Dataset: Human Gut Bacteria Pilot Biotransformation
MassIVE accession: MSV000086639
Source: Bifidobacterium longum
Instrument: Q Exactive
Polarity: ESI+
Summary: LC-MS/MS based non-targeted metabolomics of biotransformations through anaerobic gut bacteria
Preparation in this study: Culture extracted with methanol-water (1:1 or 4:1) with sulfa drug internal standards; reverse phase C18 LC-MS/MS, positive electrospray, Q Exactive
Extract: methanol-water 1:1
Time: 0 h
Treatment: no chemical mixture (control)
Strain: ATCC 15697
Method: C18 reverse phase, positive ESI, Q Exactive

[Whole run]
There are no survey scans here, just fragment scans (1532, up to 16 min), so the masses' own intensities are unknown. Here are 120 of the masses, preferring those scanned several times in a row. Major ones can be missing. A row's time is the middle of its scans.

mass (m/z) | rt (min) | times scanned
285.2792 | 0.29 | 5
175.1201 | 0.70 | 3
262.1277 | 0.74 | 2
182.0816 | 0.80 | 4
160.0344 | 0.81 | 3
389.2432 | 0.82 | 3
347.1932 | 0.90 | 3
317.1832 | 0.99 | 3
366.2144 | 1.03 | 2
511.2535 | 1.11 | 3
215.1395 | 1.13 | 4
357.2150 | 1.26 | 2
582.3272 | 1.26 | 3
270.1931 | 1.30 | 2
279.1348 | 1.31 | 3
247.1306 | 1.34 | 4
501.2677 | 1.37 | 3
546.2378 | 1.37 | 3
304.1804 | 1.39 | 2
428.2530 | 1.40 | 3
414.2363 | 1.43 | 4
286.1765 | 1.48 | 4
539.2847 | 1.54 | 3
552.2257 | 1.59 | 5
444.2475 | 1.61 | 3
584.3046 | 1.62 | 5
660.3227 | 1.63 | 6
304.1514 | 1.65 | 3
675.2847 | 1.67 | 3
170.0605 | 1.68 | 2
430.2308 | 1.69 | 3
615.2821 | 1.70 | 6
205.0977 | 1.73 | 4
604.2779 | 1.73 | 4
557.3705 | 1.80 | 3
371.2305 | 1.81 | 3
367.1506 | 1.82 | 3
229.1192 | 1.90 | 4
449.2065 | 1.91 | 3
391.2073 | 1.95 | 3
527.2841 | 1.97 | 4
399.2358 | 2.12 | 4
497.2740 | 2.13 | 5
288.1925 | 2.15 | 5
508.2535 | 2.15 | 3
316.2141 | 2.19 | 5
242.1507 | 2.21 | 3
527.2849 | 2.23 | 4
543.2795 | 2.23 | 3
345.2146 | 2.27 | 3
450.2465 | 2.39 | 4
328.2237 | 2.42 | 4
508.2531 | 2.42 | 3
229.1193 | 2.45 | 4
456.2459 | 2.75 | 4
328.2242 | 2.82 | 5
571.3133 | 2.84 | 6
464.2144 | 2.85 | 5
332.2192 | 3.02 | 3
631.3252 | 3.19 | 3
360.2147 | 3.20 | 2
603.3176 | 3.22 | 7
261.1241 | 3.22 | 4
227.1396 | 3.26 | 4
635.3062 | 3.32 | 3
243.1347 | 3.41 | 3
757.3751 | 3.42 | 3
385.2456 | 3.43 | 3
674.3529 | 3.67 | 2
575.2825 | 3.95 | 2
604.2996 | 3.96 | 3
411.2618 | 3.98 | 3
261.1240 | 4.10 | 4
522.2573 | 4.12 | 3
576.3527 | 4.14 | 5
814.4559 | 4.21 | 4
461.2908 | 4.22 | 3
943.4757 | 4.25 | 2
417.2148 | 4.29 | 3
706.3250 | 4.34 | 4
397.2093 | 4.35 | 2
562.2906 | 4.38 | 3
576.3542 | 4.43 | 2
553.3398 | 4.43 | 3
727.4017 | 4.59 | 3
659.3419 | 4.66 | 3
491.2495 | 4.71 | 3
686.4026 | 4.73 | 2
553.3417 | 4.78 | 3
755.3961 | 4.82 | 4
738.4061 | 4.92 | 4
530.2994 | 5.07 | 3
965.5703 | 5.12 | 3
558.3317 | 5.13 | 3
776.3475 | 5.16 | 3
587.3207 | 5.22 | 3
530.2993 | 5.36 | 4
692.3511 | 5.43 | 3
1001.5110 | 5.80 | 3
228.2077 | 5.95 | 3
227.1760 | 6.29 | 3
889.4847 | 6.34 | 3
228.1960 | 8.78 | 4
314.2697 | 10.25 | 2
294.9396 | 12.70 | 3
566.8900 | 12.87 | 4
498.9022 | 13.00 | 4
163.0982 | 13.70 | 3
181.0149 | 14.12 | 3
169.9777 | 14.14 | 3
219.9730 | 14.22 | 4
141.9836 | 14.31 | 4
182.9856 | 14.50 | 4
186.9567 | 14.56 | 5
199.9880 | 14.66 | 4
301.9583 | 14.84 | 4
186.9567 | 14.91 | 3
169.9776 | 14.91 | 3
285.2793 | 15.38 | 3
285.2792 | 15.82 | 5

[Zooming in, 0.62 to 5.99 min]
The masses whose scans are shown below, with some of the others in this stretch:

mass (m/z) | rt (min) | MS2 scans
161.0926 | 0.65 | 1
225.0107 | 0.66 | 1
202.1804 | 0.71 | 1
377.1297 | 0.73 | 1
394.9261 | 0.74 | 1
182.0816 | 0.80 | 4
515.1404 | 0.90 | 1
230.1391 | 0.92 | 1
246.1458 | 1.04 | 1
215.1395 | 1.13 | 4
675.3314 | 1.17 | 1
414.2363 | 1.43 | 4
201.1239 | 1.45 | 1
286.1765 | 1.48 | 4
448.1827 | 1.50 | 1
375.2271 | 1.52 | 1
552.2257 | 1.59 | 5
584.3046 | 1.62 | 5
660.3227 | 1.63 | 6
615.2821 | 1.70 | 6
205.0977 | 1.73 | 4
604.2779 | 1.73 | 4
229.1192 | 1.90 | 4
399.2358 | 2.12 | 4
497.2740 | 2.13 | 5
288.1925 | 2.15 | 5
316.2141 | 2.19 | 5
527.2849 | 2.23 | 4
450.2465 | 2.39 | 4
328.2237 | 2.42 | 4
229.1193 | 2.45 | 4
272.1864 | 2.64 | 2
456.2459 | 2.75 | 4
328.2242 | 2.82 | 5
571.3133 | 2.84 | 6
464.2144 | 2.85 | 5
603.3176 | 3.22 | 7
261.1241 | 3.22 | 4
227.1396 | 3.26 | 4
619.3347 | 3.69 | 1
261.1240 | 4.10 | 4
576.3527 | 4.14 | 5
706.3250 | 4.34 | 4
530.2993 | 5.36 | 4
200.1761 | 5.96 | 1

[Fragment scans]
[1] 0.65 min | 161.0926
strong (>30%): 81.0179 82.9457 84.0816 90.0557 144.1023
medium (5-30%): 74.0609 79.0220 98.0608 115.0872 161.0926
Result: C6H13N2O3+; most likely C6H12N2O3 as [M+H]+. No structure assigned.

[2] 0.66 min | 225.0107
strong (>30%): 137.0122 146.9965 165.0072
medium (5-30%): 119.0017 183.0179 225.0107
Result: Best ion formula, uncertain: C7H10KN2O2S+. (p = 0.85).
Fragment ions:
  119.0017 C4H4KN2+
  137.0122 C4H6KN2O+ (C3H4OS lost)
  146.9965 C5H4KN2O+ (C2H6OS lost)
  165.0072 C5H6KN2O2+ (C2H4S lost)
  225.0107 C7H10KN2O2S+ precursor

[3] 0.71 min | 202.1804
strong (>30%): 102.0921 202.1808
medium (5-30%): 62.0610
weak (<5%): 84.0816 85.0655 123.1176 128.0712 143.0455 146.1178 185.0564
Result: [M+H]+ of C11H23NO2, probably 4-Hydroxy-1-(2-hydroxyethyl)-2,2,6,6-tetramethylpiperidine, CC1(C)CC(O)CC(C)(C)N1CCO. (p = 0.76).
Fragment ions:
  62.0610 C2H8NO+
  84.0816 C5H10N+ tetrahydropyridinium (piperidine type)
  85.0655 C5H9O+
  102.0921 C5H12NO+
  123.1176 C9H15+
  146.1178 C7H16NO2+ (C4H8 lost)
  202.1808 C11H24NO2+ precursor
Possible structures for C11H23NO2 [M+H]+ (probability):
  76% 4-Hydroxy-1-(2-hydroxyethyl)-2,2,6,6-tetramethylpiperidine, CC1(C)CC(O)CC(C)(C)N1CCO
  4% 1-(2-hydroxyethyl)-2,2,5,6-tetramethylpiperidin-4-ol, CC1C(O)CC(C)(C)N(CCO)C1C
  4% 1-(2-hydroxyethyl)-2,2,5,5-tetramethylpiperidin-4-ol, CC1(C)CN(CCO)C(C)(C)CC1O
  16% other

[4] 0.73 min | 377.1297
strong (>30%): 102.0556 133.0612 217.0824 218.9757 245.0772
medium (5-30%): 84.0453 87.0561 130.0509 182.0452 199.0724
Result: C13H21N4O9+; most likely C13H20N4O9 as [M+H]+. No structure assigned. (p = 0.97).
Fragment ions:
  84.0453 C4H6NO+
  87.0561 C3H7N2O+
  102.0556 C4H8NO2+
  130.0509 C5H8NO3+
  133.0612 C4H9N2O3+
  182.0452 C8H8NO4+
  199.0724 C8H11N2O4+
  217.0824 C8H13N2O5+
  218.9757 C4HN3O8+•
  245.0772 C9H13N2O6+
Possible structures for C13H20N4O9 [M+H]+ (probability):
  46% Asp-Glu-Asn, NC(=O)CC(NC(=O)C(CCC(=O)O)NC(=O)C(N)CC(=O)O)C(=O)O
  3% Glu-Asp-Asn, NC(=O)CC(NC(=O)C(CC(=O)O)NC(=O)C(N)CCC(=O)O)C(=O)O
  51% other

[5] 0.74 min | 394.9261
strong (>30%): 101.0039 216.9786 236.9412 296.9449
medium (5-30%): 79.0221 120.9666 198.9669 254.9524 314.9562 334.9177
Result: Likely inorganic or metal-containing ion. (p = 0.65)

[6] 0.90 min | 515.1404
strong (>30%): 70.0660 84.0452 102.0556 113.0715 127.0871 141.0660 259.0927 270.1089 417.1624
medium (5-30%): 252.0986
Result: C16H28N4O13P+; most likely C16H27N4O13P as [M+H]+. No structure assigned. (p = 0.98).
Fragment ions:
  70.0660 C4H8N+
  84.0452 C4H6NO+
  102.0556 C4H8NO2+
  113.0715 C5H9N2O+
  127.0871 C6H11N2O+
  141.0660 C6H9N2O2+
  252.0986 C11H14N3O4+
  259.0927 C10H15N2O6+
  270.1089 C11H16N3O5+
  417.1624 C16H25N4O9+ (H3PO4 lost)

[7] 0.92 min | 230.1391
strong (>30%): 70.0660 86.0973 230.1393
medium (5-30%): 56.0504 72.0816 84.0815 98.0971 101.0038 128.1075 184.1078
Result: The ion is C11H20NO4+. (p = 0.99).
Fragment ions:
  56.0504 C3H6N+
  70.0660 C4H8N+
  72.0816 C4H10N+
  84.0815 C5H10N+
  86.0973 C5H12N+
  98.0971 C6H12N+
  128.1075 C7H14NO+
  230.1393 C11H20NO4+ precursor

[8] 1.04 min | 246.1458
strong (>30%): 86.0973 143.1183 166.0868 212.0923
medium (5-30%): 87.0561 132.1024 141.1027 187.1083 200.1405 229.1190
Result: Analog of aspartylleucine (CC(C)CC(NC(=O)C(N)CC(=O)O)C(=O)O); mass difference -0.9840, +HN -O. (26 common, 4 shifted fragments) That gives C10H19N3O4 ([M+H]+). Probably O replaced by NH (such as acid to amide); the site is not known. The formula is firmer than the structure.
Fragment ions:
  86.0973 C5H12N+
  87.0561 C3H7N2O+
  132.1024 C6H14NO2+
  141.1027 C7H13N2O+
  143.1183 C7H15N2O+
  166.0868 C9H12NO2+
  187.1083 C8H15N2O3+ (C2H5NO lost)
  200.1405 C9H18N3O2+ (CH2O2 lost)
  229.1190 C10H17N2O4+ (NH3 lost)

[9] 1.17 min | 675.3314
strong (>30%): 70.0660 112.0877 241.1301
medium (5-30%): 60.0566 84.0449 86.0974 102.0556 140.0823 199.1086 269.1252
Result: C27H47N8O12+; most likely C27H46N8O12 as [M+H]+. No structure assigned. (p = 0.97).
Fragment ions:
  70.0660 C4H8N+
  84.0449 C4H6NO+
  86.0974 C5H12N+
  102.0556 C4H8NO2+
  112.0877 C5H10N3+
  140.0823 C6H10N3O+
  199.1086 C9H15N2O3+
  269.1252 C11H17N4O4+

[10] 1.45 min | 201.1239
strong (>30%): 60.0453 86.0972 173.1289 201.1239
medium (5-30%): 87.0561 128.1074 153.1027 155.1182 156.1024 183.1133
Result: The ion is C9H17N2O3+. Possibly formed in the source. (p = 1.00).
Fragment ions:
  60.0453 C2H6NO+
  86.0972 C5H12N+
  87.0561 C3H7N2O+
  128.1074 C7H14NO+ (C2H3NO2 lost)
  153.1027 C8H13N2O+ (CH4O2 lost)
  155.1182 C8H15N2O+ (CH2O2 lost)
  156.1024 C8H14NO2+ (CH3NO lost)
  173.1289 C8H17N2O2+ (CO lost)
  183.1133 C9H15N2O2+ (H2O lost)
  201.1239 C9H17N2O3+ precursor

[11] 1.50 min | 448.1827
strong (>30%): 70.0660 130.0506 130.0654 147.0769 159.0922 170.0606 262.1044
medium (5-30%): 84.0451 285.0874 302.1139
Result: [M+H]+ of C20H25N5O7; probably NC(=O)CCC(NC(=O)C(CC(=O)O)NC(=O)C(N)Cc1c[nH]c2ccccc12)C(=O)O or a near isomer. (p = 0.71).
Fragment ions:
  70.0660 C4H8N+
  84.0451 C4H6NO+
  130.0506 C5H8NO3+
  130.0654 C9H8N+
  147.0769 C5H11N2O3+
  159.0922 C10H11N2+
  170.0606 C11H8NO+
  262.1044 C9H16N3O6+
  285.0874 C15H13N2O4+
  302.1139 C15H16N3O4+

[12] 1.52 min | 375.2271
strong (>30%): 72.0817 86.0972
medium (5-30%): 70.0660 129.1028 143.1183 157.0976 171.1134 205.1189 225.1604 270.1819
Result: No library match. Formula: undetermined. By mass alone: 171.1134 C8H15N2O2+, 157.0976 C7H13N2O2+, 143.1183 C7H15N2O+, 129.1028 C6H13N2O+, 86.0972 C5H12N+. Commonly read as 86.0972 (leucine or isoleucine immonium), though other structures fit.

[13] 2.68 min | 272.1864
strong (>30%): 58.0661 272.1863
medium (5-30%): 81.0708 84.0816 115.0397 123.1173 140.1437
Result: C14H26NO4+; most likely C14H25NO4 as [M+H]+. No structure assigned. (p = 0.98).
Fragment ions:
  58.0661 C3H8N+
  81.0708 C6H9+
  84.0816 C5H10N+
  115.0397 C5H7O3+
  123.1173 C9H15+
  140.1437 C9H18N+
  272.1863 C14H26NO4+ precursor
Possible structures for C14H25NO4 [M+H]+ (probability):
  25% COC(=O)CCC(=O)OC1CC(C)(C)NC(C)(C)C1
  23% CC1(C)CC(OC(=O)CCCC(=O)O)CC(C)(C)N1
  4% CC(CC(=O)OC1CC(C)(C)NC(C)(C)C1)C(=O)O
  48% other

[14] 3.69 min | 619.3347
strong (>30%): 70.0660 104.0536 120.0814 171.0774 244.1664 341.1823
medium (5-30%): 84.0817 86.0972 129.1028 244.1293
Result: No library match. Formula: undetermined. By mass alone: 171.0774 C7H11N2O3+, 129.1028 C6H13N2O+, 120.0814 C8H10N+, 86.0972 C5H12N+, 84.0817 C5H10N+. Commonly read as 120.0814 (phenylalanine immonium), 86.0972 (leucine or isoleucine immonium), 84.0817 (lysine or pipecolate immonium), though other structures fit.

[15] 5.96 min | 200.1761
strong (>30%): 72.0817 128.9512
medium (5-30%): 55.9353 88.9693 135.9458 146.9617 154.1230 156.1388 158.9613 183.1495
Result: C10H22N3O+; most likely C10H18N2O as [M+NH4]+. No structure assigned. (p = 0.71).
Fragment ions:
  72.0817 C4H10N+
  154.1230 C9H16NO+ (CH6N2 lost)
  156.1388 C9H18NO+ (CH4N2 lost)
  183.1495 C10H19N2O+ (NH3 lost)

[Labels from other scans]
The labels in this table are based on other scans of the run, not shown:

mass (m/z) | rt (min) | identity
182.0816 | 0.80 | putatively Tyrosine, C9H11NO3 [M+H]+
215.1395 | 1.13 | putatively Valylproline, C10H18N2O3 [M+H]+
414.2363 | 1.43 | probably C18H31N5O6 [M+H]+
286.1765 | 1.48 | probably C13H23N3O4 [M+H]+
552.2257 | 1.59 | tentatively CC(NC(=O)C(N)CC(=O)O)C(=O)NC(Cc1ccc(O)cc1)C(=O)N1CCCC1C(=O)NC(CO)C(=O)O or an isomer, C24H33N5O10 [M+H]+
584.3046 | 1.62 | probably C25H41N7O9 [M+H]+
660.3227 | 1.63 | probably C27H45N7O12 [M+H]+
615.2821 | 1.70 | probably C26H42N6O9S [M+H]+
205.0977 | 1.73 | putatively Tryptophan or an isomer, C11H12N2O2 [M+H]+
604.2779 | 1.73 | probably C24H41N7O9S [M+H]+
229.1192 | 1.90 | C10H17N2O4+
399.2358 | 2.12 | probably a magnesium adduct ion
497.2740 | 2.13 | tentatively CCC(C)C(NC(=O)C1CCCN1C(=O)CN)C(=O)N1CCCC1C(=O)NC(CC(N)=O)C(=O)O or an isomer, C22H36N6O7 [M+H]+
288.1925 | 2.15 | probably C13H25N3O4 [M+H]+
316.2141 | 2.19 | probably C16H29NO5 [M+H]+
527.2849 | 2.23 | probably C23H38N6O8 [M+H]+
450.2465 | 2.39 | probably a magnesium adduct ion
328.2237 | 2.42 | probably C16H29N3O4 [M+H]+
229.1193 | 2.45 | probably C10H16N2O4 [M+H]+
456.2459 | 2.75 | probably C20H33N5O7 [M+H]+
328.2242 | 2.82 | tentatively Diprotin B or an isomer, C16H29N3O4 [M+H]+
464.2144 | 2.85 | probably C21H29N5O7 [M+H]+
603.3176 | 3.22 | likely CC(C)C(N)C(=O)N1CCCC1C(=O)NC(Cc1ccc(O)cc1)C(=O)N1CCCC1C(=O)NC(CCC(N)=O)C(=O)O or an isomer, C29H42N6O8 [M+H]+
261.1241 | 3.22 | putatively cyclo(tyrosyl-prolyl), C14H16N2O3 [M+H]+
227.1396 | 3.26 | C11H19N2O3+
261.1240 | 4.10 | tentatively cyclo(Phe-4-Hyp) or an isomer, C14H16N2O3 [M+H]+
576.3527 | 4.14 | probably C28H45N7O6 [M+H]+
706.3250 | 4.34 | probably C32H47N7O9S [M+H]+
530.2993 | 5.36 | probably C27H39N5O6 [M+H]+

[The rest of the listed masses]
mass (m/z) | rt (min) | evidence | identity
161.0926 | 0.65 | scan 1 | probably C6H12N2O3 [M+H]+
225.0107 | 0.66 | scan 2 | tentatively C7H10KN2O2S+
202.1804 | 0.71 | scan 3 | likely 4-Hydroxy-1-(2-hydroxyethyl)-2,2,6,6-tetramethylpiperidine, C11H23NO2 [M+H]+, usually a lab contaminant
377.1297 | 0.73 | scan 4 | probably C13H20N4O9 [M+H]+
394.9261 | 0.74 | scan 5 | probably an inorganic or metal-containing ion
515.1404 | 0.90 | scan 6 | probably C16H27N4O13P [M+H]+
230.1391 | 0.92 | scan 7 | C11H20NO4+
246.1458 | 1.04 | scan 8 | probably C10H19N3O4 [M+H]+
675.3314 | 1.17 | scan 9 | probably C27H46N8O12 [M+H]+
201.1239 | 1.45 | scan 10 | C9H17N2O3+
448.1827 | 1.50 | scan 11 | likely NC(=O)CCC(NC(=O)C(CC(=O)O)NC(=O)C(N)Cc1c[nH]c2ccccc12)C(=O)O or an isomer, C20H25N5O7 [M+H]+
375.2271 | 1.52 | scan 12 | unlabelled
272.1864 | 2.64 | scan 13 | probably C14H25NO4 [M+H]+
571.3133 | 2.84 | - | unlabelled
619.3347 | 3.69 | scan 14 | unlabelled
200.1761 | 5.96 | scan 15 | probably C10H18N2O [M+NH4]+